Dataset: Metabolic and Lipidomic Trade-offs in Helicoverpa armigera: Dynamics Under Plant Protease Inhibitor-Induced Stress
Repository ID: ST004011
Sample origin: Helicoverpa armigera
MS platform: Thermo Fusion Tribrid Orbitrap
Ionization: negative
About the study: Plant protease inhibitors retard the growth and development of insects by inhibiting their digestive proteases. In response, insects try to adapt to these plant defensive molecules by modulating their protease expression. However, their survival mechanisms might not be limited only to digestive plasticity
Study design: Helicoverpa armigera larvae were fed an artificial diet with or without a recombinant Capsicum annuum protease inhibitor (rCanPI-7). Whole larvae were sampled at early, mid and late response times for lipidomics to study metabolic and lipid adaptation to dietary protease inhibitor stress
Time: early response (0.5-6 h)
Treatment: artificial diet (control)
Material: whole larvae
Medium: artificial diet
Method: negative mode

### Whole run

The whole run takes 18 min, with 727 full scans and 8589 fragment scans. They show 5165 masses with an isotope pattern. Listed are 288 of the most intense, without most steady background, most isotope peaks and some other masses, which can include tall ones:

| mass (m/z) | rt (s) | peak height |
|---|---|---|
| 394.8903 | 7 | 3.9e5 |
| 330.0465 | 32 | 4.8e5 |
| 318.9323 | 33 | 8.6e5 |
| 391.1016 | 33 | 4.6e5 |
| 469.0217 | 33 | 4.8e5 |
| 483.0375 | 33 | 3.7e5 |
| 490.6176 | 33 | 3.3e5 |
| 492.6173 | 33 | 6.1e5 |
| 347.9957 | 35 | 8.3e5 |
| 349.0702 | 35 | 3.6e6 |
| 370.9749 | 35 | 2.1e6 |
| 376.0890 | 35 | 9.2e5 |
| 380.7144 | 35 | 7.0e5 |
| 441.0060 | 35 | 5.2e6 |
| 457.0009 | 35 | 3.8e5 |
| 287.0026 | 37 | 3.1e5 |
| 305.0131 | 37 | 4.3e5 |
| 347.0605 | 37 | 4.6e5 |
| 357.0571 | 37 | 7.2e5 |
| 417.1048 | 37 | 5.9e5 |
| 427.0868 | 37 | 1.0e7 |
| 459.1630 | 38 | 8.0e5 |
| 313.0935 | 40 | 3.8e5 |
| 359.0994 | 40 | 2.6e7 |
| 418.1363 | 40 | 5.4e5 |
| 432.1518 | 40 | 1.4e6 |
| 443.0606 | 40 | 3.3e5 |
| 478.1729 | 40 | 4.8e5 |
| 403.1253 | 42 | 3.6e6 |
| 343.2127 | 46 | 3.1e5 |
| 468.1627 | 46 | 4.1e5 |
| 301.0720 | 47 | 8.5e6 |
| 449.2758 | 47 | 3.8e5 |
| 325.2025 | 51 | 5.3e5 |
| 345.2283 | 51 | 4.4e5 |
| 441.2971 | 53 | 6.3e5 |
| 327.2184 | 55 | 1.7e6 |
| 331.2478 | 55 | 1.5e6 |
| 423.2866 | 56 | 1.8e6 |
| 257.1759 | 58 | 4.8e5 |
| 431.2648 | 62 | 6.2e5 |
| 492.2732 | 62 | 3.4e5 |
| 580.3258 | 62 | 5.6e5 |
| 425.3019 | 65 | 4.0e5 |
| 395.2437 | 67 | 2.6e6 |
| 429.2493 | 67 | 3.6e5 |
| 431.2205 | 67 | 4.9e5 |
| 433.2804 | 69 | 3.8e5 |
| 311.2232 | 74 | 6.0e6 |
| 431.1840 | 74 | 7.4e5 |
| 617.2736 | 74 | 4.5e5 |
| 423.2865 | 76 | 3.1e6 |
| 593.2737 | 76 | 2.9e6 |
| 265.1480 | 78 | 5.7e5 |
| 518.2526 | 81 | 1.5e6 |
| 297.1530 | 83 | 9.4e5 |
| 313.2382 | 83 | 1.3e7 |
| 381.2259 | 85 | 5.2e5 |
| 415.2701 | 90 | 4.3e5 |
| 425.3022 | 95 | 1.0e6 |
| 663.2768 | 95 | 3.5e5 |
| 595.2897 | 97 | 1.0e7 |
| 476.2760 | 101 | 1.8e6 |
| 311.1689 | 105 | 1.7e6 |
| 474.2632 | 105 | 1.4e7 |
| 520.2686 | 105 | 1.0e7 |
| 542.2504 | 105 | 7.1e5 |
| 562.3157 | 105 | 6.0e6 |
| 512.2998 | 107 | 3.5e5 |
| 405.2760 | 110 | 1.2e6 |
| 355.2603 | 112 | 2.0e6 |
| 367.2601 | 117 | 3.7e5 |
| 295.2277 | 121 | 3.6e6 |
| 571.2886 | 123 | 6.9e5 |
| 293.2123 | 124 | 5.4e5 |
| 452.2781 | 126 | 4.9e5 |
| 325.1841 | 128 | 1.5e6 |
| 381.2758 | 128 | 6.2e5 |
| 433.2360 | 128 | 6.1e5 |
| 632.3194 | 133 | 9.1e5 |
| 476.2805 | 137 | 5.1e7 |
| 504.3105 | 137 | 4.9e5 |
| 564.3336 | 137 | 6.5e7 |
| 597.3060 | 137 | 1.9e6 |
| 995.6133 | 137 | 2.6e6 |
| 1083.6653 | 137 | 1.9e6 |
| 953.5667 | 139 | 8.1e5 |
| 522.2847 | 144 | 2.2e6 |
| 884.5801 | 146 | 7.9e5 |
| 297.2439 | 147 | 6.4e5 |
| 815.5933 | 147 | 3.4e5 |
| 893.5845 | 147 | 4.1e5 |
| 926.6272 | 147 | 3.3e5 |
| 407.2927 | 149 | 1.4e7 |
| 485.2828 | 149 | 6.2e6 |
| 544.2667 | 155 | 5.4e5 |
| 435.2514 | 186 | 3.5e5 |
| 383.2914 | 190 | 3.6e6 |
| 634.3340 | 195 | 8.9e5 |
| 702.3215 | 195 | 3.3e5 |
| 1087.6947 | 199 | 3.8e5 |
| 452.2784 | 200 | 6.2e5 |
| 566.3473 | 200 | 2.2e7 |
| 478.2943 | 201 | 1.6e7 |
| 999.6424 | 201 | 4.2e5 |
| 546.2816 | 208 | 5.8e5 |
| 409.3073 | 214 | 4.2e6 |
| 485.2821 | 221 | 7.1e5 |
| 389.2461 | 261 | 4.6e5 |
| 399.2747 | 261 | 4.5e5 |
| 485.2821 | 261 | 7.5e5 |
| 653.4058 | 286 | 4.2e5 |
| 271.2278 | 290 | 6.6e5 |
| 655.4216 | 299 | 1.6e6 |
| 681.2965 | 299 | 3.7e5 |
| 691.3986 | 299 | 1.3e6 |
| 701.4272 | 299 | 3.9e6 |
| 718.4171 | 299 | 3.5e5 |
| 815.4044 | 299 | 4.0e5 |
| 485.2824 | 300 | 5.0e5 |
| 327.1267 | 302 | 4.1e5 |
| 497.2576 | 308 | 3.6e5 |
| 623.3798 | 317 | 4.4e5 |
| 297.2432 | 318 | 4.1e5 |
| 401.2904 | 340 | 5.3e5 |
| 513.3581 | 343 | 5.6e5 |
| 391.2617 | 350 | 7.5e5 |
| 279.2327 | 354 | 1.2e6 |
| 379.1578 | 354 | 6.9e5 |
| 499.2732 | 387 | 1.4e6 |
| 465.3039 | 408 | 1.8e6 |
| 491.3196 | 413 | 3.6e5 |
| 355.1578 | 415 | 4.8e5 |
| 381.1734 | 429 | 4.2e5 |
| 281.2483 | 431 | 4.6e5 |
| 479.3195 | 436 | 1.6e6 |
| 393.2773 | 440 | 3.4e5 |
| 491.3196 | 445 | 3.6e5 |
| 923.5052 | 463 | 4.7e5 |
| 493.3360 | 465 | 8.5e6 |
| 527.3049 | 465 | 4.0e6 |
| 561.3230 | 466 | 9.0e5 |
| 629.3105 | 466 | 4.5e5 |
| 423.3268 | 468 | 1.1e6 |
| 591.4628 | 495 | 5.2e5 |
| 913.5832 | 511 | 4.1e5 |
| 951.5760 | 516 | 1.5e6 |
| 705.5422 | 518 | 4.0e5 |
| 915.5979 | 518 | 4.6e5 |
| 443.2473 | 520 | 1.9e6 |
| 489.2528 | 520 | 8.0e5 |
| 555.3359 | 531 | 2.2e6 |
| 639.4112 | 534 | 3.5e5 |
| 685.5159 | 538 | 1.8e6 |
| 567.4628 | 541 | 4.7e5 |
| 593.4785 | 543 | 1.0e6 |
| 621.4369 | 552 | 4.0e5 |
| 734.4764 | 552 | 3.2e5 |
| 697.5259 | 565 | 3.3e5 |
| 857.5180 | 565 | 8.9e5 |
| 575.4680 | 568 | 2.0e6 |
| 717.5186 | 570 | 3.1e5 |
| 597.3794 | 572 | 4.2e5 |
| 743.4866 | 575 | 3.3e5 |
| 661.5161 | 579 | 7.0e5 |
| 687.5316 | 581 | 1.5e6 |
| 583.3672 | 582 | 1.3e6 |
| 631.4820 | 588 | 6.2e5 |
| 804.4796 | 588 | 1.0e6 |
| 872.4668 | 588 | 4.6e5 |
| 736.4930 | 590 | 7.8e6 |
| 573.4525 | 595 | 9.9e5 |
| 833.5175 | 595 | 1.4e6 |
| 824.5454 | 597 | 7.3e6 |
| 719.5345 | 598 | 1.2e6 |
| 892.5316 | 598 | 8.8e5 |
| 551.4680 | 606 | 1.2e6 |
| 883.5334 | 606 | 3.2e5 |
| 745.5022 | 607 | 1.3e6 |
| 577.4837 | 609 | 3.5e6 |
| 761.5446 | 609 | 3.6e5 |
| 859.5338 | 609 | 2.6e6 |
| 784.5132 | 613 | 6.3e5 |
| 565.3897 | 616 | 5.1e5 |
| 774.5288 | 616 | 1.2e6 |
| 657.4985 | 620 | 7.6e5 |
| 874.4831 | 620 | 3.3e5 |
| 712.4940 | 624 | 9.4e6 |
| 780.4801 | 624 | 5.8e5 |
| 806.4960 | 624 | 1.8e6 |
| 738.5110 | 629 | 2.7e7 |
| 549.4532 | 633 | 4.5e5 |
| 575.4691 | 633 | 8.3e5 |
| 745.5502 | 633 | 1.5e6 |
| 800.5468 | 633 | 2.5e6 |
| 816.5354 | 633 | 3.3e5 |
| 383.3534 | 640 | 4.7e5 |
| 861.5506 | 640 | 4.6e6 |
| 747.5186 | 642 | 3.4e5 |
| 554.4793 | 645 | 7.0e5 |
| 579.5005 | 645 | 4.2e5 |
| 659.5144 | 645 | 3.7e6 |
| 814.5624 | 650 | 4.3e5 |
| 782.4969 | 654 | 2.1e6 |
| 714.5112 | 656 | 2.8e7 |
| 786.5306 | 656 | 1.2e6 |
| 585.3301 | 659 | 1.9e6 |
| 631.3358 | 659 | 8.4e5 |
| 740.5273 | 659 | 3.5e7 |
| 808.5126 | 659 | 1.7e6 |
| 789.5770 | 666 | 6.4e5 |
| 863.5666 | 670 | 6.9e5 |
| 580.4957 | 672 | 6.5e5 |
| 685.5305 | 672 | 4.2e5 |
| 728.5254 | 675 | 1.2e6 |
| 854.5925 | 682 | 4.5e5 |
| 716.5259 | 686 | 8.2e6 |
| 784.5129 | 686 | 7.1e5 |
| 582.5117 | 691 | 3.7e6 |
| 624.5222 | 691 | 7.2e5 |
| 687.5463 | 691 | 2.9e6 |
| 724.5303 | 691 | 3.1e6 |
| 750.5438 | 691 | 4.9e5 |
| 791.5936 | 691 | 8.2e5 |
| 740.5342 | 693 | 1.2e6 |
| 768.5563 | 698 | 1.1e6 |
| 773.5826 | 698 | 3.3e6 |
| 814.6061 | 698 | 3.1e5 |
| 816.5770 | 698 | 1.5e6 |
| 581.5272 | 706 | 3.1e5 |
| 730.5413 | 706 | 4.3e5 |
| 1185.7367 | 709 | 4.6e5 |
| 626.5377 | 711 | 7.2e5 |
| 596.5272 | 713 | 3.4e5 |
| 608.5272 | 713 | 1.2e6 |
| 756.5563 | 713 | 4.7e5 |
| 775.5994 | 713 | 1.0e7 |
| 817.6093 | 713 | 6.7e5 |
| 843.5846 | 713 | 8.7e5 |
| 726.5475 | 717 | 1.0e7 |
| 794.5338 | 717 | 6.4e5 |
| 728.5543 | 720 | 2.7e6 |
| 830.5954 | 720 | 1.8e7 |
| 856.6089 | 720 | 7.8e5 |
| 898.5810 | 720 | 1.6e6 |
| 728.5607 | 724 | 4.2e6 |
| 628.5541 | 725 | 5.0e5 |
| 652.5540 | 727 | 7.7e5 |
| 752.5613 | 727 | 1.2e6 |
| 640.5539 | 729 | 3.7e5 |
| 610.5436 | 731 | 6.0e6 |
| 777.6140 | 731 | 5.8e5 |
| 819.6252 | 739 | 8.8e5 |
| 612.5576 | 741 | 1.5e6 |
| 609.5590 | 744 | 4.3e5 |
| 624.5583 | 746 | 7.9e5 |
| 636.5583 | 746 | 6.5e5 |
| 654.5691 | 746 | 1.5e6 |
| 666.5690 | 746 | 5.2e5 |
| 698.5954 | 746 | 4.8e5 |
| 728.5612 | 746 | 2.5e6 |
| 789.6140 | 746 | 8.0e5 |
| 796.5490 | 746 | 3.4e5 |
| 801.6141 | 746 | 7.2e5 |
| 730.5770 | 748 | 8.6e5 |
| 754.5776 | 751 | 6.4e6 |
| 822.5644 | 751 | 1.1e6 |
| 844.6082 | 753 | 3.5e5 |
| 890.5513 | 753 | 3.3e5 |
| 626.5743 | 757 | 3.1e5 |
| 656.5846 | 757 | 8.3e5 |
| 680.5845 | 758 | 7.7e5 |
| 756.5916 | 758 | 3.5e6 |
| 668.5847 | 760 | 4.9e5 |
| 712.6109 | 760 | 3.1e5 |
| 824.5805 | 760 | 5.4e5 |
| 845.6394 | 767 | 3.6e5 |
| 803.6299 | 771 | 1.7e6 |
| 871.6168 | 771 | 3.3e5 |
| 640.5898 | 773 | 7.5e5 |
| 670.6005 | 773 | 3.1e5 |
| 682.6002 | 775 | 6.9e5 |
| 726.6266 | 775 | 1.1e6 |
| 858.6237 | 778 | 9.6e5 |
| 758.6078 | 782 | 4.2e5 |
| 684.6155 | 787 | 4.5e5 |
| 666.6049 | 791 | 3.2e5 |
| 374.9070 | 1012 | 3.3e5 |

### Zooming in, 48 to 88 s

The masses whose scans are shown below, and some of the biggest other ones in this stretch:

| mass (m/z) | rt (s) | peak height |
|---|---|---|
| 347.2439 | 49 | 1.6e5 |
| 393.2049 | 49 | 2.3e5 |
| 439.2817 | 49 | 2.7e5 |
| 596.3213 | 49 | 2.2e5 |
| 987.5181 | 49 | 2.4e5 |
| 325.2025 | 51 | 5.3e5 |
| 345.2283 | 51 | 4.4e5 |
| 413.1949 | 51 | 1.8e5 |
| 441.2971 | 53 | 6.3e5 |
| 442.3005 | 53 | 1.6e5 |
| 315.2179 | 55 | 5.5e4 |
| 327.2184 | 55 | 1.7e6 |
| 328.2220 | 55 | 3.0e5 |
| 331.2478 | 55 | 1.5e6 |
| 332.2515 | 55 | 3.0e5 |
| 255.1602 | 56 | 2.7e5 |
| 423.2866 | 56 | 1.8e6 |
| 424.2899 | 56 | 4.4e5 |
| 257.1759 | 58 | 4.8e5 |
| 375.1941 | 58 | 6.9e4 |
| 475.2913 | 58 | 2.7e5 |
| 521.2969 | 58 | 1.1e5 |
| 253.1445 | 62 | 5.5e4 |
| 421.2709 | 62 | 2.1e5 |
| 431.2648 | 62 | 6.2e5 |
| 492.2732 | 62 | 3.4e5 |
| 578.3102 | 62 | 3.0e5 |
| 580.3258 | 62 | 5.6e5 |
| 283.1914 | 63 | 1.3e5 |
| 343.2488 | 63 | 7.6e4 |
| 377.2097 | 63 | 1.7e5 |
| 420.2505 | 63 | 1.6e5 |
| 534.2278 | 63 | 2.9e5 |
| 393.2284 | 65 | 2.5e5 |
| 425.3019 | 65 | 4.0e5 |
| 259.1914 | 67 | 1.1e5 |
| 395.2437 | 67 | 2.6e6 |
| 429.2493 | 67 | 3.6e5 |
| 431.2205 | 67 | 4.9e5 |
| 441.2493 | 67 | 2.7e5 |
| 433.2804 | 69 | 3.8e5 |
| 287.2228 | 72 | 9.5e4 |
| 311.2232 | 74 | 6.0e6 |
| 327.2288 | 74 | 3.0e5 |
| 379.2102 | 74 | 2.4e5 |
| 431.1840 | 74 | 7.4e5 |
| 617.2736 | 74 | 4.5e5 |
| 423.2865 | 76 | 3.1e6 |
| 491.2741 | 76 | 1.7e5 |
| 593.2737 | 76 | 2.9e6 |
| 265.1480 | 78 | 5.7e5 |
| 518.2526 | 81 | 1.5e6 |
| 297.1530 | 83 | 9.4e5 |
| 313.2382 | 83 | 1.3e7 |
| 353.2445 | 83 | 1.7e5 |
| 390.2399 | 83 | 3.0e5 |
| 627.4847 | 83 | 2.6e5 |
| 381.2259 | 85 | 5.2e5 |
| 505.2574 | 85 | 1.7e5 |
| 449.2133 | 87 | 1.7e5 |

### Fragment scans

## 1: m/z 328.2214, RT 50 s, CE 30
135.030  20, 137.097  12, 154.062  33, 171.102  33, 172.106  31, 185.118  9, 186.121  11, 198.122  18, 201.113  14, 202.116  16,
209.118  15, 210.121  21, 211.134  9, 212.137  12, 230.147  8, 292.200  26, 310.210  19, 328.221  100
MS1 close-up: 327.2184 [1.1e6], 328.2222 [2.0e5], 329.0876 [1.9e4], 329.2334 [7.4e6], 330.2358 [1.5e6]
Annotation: Composition C18H31O5-; not identified further. What was isolated is the M+1 isotope of that ion.

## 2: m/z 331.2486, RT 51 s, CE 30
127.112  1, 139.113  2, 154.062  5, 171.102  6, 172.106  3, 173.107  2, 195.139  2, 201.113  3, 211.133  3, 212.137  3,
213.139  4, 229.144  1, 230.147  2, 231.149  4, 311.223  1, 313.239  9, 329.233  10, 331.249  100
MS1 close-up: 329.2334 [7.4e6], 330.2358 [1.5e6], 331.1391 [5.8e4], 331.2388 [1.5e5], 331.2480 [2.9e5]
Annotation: Composition C18H35O5-; not identified further.

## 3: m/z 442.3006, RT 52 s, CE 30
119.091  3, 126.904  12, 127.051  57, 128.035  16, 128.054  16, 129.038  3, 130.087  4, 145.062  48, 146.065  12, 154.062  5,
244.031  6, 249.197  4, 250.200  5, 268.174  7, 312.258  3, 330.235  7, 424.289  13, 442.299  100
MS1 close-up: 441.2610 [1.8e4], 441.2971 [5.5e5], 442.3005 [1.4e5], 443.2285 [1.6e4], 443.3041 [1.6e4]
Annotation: C23H41N2O6-; most likely C23H42N2O6 as [M-H]-. No structure assigned. Confidence 0.93. Class: Carboxylic acids and derivatives. What was isolated is the M+1 isotope of that ion.

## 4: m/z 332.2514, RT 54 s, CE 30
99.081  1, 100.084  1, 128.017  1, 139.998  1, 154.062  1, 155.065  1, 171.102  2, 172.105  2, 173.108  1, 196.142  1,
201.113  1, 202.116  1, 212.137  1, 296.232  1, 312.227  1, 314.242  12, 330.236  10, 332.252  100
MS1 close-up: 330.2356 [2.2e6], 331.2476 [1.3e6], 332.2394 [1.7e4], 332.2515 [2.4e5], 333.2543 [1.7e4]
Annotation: Composition C18H35O5-; not identified further. What was isolated is the M+1 isotope of that ion.

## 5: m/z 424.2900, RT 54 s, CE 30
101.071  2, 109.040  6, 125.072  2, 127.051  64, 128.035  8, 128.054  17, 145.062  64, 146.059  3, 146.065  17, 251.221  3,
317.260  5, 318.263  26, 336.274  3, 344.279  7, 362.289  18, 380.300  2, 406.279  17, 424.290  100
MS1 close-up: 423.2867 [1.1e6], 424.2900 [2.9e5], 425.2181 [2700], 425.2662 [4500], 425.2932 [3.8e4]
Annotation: C23H39N2O5-; most likely C23H40N2O5 as [M-H]-. No structure assigned. Confidence 0.92. Class: Carboxylic acids and derivatives. What was isolated is the M+1 isotope of that ion.

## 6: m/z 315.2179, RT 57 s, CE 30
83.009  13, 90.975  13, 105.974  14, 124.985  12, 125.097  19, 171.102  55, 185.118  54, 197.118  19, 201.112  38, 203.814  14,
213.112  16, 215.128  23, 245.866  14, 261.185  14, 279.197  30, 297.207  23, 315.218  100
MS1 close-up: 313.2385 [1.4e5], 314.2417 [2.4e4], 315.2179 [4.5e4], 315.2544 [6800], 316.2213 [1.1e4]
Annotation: Composition C17H31O5-; not identified further. Confidence 1.00. Class: Fatty Acyls.
Fragment ions:
  m/z 125.097 C8H13O- loss of C9H18O4
  m/z 171.102 C9H15O3- loss of C8H16O2
  m/z 185.118 C10H17O3- loss of C7H14O2
  m/z 197.118 C11H17O3- loss of C6H14O2
  m/z 201.112 C10H17O4- loss of C7H14O
  m/z 215.128 C11H19O4- loss of C6H12O
  m/z 261.185 C17H25O2- loss of 3 H2O
  m/z 279.197 C17H27O3- loss of 2 H2O
  m/z 297.207 C17H29O4- loss of H2O
  m/z 315.218 C17H31O5- precursor

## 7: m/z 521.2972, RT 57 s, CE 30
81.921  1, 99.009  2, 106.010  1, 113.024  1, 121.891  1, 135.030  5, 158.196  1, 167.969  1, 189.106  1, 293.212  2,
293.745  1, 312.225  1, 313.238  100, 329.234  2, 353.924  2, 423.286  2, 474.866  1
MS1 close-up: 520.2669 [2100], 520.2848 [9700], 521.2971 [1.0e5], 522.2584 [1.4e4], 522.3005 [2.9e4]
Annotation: Composition C25H45O11-; not identified further. Confidence 0.97. Class: Fatty Acyls.
Fragment ions:
  m/z 135.030 C4H7O5-
  m/z 313.238 C18H33O4-

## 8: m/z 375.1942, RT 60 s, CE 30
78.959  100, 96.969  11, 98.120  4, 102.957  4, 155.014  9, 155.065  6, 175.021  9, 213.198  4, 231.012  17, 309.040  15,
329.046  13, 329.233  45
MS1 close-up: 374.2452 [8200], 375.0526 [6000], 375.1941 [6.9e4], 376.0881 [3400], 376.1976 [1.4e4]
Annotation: C18H32O6P-; most likely C18H33O6P as [M-H]-. No structure assigned. Confidence 0.92.
Fragment ions:
  m/z 78.959 O3P-
  m/z 96.969 H2O4P-

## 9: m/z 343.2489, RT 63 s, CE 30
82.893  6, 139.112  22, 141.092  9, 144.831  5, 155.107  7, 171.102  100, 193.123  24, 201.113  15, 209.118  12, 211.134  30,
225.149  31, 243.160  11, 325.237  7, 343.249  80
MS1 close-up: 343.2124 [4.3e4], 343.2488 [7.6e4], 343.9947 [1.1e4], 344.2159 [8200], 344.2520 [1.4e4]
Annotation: Composition C19H35O5-; not identified further. Confidence 1.00. Class: Fatty Acyls.
Fragment ions:
  m/z 139.112 C9H15O-
  m/z 141.092 C8H13O2-
  m/z 155.107 C9H15O2- loss of C10H20O3
  m/z 171.102 C9H15O3- loss of C10H20O2
  m/z 201.113 C10H17O4- loss of C9H18O
  m/z 211.134 C12H19O3- loss of C7H16O2
  m/z 225.149 C13H21O3- loss of C6H14O2
  m/z 243.160 C13H23O4- loss of C6H12O
  m/z 325.237 C19H33O4- loss of H2O
  m/z 343.249 C19H35O5- precursor

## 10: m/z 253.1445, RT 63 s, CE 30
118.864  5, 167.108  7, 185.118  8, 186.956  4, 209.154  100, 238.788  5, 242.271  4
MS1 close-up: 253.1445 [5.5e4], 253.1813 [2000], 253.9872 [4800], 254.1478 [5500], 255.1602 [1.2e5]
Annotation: C14H21O4-; most likely C14H22O4 as [M-H]-. No structure assigned. Confidence 0.98.
Fragment ions:
  m/z 167.108 C10H15O2- loss of C4H6O2
  m/z 185.118 C10H17O3- loss of C4H4O
  m/z 209.154 C13H21O2- loss of CO2
Structure candidates for C14H22O4 [M-H]-, most likely first:
  C=C1C(=O)OC(CCCCCCCC)C1C(=O)O 33%
  something else 67%

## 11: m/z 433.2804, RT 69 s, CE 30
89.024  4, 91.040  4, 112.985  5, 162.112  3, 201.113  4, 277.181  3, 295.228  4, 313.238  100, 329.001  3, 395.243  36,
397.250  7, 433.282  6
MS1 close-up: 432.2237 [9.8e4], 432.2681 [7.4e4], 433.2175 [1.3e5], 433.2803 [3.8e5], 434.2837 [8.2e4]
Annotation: Composition C22H41O8-; not identified further. Confidence 0.96. Class: Fatty Acyls.
Fragment ions:
  m/z 313.238 C18H33O4- loss of C4H8O4
  m/z 433.282 C22H41O8- precursor

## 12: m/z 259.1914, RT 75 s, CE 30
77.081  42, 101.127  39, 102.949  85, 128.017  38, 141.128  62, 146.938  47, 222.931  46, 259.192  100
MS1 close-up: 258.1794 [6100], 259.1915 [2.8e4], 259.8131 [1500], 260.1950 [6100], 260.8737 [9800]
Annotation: Composition C14H27O4-; not identified further. A better scan would help confirm this. Much of the strong signal is not assigned to this ion.

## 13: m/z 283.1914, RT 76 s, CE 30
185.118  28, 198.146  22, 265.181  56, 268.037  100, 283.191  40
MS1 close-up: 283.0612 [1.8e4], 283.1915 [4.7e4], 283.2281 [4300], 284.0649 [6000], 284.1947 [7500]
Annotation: Composition C16H27O4-; not identified further.

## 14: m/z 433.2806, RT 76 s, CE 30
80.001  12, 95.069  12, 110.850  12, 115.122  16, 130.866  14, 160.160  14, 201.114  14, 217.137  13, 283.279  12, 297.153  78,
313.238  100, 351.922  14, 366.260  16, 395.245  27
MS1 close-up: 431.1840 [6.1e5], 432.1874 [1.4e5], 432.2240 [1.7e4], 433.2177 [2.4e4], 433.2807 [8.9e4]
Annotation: Tentative composition C22H41O8-.

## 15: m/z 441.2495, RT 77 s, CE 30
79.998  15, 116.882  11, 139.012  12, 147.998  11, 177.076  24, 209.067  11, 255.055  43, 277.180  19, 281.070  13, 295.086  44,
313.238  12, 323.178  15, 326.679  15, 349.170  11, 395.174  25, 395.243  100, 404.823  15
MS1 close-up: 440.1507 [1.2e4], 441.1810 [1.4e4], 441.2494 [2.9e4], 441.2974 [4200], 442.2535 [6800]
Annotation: Tentative composition C23H37O8-. Much of the strong signal is not assigned to this ion.

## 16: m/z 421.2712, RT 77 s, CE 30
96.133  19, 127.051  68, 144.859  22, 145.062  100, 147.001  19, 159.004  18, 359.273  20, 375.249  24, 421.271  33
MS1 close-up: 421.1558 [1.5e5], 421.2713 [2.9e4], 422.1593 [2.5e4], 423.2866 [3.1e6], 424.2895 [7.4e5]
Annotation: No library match. No confident formula. The spectrum may be mixed.

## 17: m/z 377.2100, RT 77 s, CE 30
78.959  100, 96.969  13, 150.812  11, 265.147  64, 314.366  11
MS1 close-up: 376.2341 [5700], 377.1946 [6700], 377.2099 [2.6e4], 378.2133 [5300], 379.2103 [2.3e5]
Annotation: Tentative composition C18H34O6P-. Confidence 0.88.
Fragment ions:
  m/z 78.959 O3P-
  m/z 96.969 H2O4P-
Structure candidates for C18H35O6P [M-H]-, most likely first:
  12-phosphonooxy-(9E)-octadecenoate, CCCCCCC(CC=CCCCCCCCC(=O)O)OP(=O)(O)O 37%
  something else 63%

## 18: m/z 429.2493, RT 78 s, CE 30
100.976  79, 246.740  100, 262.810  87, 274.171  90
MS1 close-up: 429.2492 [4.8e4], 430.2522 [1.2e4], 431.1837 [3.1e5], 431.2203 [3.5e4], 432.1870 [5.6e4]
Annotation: Tentative composition C22H37O8-. A better scan would help confirm this. Much of the strong signal is not assigned to this ion.

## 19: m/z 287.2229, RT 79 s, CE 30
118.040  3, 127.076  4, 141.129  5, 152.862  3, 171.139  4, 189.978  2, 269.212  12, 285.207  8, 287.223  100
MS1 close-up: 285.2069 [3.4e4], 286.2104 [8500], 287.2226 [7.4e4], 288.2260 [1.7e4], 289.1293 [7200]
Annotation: [M-H]- of C16H32O4; a weak lead is 7,8-dihydroxyhexadecanoic acid, CCCCCCCCC(O)C(O)CCCCCC(=O)O or something close to it. Confidence 0.52. Class: Fatty Acyls.
Fragment ions:
  m/z 127.076 C7H11O2- loss of C9H20O2
  m/z 141.129 C9H17O- loss of C7H14O3
  m/z 171.139 C10H19O2- loss of C6H12O2
  m/z 269.212 C16H29O3- loss of H2O
  m/z 287.223 C16H31O4- precursor
Structure candidates for C16H32O4 [M-H]-, most likely first:
  7,8-dihydroxyhexadecanoic acid, CCCCCCCCC(O)C(O)CCCCCC(=O)O 35%
  9,10-Dihydroxyhexadecanoic acid, CCCCCCC(O)C(O)CCCCCCCC(=O)O 4%
  something else 61%

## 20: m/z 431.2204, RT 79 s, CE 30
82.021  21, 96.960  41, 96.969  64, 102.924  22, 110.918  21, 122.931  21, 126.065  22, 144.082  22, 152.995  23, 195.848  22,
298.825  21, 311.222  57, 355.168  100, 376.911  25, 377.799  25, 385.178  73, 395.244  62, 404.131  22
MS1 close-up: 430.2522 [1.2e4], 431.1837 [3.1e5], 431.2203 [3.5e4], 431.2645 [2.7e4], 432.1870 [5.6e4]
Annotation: Appears at about the same time as scan 15, and the two masses fit one molecule, C22H36O6, as [M+HCOO]- there and [M+Cl]- here. That would make the ion C22H36ClO6-.
Fragment ions:
  m/z 96.969 CH2ClO3-
  m/z 152.995 C4H6ClO4-
  m/z 311.222 C18H31O4- loss of C4H5ClO2
  m/z 355.168 C19H28ClO4- loss of C3H8O2
  m/z 385.178 C20H30ClO5- loss of C2H6O
  m/z 395.244 C22H35O6- loss of HCl
Structure candidates for C22H36O6 [M+Cl]-, most likely first:
  CC(C)(C)c1cc(CCC(=O)OCC(CO)(CO)CO)cc(C(C)(C)C)c1O 32%
  CC(C)(C)c1cc(CCC(=O)C(O)C(CO)(CO)CO)cc(C(C)(C)C)c1O 3%
  something else 65%

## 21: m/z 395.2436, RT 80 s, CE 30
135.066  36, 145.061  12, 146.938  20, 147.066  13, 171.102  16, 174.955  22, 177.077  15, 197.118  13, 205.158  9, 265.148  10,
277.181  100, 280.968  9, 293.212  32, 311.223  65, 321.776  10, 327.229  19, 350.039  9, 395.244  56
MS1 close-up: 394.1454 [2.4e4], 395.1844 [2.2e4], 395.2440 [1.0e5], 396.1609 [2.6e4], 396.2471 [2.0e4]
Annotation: Comes out with scan 20, and the two masses fit one molecule, C22H36O6, as [M+Cl]- there and [M-H]- here. Tentatively CC(C)(C)c1cc(CCC(=O)OCC(CO)(CO)CO)cc(C(C)(C)C)c1O (C22H36O6, [M-H]-). Confidence 0.63.
Fragment ions:
  m/z 135.066 C5H11O4-
  m/z 147.066 C6H11O4-
  m/z 171.102 C9H15O3-
  m/z 177.077 C7H13O5-
  m/z 197.118 C11H17O3- loss of C11H18O3
  m/z 277.181 C17H25O3- loss of C5H10O3
  m/z 293.212 C18H29O3- loss of C4H6O3
  m/z 311.223 C18H31O4- loss of C4H4O2
  m/z 395.244 C22H35O6- precursor
Structure candidates for C22H36O6 [M-H]-, most likely first:
  CC(C)(C)c1cc(CCC(=O)OCC(CO)(CO)CO)cc(C(C)(C)C)c1O 63%
  something else 37%

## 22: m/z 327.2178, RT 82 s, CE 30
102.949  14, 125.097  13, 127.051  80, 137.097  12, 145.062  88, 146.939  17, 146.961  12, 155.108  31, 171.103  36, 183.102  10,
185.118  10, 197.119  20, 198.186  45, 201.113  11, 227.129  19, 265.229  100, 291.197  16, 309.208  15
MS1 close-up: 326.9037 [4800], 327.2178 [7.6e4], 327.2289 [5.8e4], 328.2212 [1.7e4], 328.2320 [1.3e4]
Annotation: Composition C18H31O5-; not identified further. Possibly formed in the source. Much of the strong signal is not assigned to this ion.

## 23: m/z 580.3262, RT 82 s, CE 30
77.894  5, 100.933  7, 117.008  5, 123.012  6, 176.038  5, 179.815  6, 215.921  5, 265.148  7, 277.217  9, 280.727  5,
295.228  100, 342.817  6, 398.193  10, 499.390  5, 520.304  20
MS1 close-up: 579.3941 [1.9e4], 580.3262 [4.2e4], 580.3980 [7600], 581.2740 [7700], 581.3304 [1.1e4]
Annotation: Tentatively the lipid LPC 18:2;O (C26H50NO8P, [M+HCOO]-). A better scan would help confirm this. Confidence 0.89.
Fragment ions:
  m/z 277.217 C18H29O2-
  m/z 295.228 C18H31O3-
  m/z 520.304 C25H47NO8P- loss of C2H4O2

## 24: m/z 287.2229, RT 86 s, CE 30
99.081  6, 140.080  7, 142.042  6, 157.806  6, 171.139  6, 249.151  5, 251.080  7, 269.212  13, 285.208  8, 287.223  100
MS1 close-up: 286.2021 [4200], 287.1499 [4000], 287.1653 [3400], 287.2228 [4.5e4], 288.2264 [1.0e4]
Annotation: C16H31O4-; most likely C16H32O4 as [M-H]-. No structure assigned.

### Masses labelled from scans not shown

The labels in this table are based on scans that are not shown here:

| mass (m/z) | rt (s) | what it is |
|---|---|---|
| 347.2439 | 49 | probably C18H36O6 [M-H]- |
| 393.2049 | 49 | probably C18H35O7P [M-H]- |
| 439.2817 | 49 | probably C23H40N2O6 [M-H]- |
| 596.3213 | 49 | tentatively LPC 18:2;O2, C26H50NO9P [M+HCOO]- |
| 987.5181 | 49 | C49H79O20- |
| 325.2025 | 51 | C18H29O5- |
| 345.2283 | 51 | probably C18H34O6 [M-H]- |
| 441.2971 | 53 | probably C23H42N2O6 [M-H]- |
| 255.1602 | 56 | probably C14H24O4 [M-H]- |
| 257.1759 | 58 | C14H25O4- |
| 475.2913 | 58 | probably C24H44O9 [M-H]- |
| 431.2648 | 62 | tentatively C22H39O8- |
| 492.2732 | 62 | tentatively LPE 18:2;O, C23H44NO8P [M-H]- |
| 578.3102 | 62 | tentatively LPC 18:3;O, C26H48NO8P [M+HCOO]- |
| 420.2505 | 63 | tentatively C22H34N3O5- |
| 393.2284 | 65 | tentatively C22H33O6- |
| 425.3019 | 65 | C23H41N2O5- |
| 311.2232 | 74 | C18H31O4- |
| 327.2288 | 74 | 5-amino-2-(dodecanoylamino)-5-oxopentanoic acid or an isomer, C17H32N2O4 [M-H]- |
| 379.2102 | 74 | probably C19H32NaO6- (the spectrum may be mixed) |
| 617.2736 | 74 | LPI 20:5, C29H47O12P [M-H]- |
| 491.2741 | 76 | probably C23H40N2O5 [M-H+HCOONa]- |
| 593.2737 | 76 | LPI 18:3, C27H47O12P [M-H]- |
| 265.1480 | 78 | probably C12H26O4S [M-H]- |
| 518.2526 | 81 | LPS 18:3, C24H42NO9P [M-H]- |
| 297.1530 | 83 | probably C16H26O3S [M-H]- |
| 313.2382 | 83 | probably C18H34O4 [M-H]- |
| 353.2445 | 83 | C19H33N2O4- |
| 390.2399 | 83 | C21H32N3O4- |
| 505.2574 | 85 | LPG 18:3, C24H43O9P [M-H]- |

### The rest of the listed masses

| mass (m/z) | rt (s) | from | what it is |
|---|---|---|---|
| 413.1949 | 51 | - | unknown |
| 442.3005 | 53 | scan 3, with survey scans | probably an isotope peak of 441.2971 |
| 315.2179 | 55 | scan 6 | C17H31O5- |
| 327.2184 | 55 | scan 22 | probably C18H31O5- (the spectrum may be mixed) |
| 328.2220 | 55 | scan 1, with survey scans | probably an isotope peak of 327.2184 |
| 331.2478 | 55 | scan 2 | probably C18H35O5- |
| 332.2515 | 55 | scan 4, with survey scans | probably an isotope peak of 331.2478 |
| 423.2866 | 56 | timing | probably [M-H-H2O]- of the molecule that gives 441.2971 (C23H42N2O6) |
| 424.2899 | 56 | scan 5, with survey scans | probably an isotope peak of 423.2866 |
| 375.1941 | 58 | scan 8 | probably C18H33O6P [M-H]- |
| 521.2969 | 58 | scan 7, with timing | probably [M+HCOO]- of the molecule that gives 475.2913 (C24H44O9) |
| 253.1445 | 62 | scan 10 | probably C14H22O4 [M-H]- |
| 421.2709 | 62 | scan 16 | unknown |
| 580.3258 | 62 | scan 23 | tentatively LPC 18:2;O, C26H50NO8P [M+HCOO]- |
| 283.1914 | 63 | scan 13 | probably C16H27O4- |
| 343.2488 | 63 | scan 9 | C19H35O5- |
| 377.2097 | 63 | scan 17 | tentatively C18H34O6P- |
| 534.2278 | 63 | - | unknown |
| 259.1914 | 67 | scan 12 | probably C14H27O4- (the spectrum may be mixed) |
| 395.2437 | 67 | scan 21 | tentatively CC(C)(C)c1cc(CCC(=O)OCC(CO)(CO)CO)cc(C(C)(C)C)c1O, C22H36O6 [M-H]-, usually a lab contaminant |
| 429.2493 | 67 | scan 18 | tentatively C22H37O8- (the spectrum may be mixed) |
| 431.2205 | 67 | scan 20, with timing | probably [M+Cl]- of the molecule that gives 395.2437 (C22H36O6), usually a lab contaminant |
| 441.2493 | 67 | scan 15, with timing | probably [M+HCOO]- of the molecule that gives 395.2437 (C22H36O6), usually a lab contaminant |
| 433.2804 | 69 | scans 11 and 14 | C22H41O8- |
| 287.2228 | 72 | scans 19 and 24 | tentatively 7,8-dihydroxyhexadecanoic acid or an isomer, C16H32O4 [M-H]- |
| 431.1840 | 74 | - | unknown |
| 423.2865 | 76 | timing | probably [M-H]- of the molecule that gives 491.2741 (C23H40N2O5) |
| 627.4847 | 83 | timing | probably [2M-H]- of the molecule that gives 313.2382 (C18H34O4) |
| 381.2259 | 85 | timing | probably [M-H+HCOONa]- of the molecule that gives 313.2382 (C18H34O4) |
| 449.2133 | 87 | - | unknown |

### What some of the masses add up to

- At 53 s, 2 masses probably come from one molecule, C23H42N2O6: 441.2971 [M-H]- and 423.2866 [M-H-H2O]-.
- At 58 s, 2 masses probably come from one molecule, C24H44O9: 475.2913 [M-H]- and 521.2969 [M+HCOO]-.
- At 67 s, 3 masses probably come from one molecule, tentatively CC(C)(C)c1cc(CCC(=O)OCC(CO)(CO)CO)cc(C(C)(C)C)c1O (C22H36O6), usually a lab contaminant: 395.2437 [M-H]-, 441.2493 [M+HCOO]- and 431.2205 [M+Cl]-.
- At 76 s, 2 masses probably come from one molecule, C23H40N2O5: 491.2741 [M-H+HCOONa]- and 423.2865 [M-H]-.
- At 83 s, 3 masses probably come from one molecule, C18H34O4: 313.2382 [M-H]-, 381.2259 [M-H+HCOONa]- and 627.4847 [2M-H]-.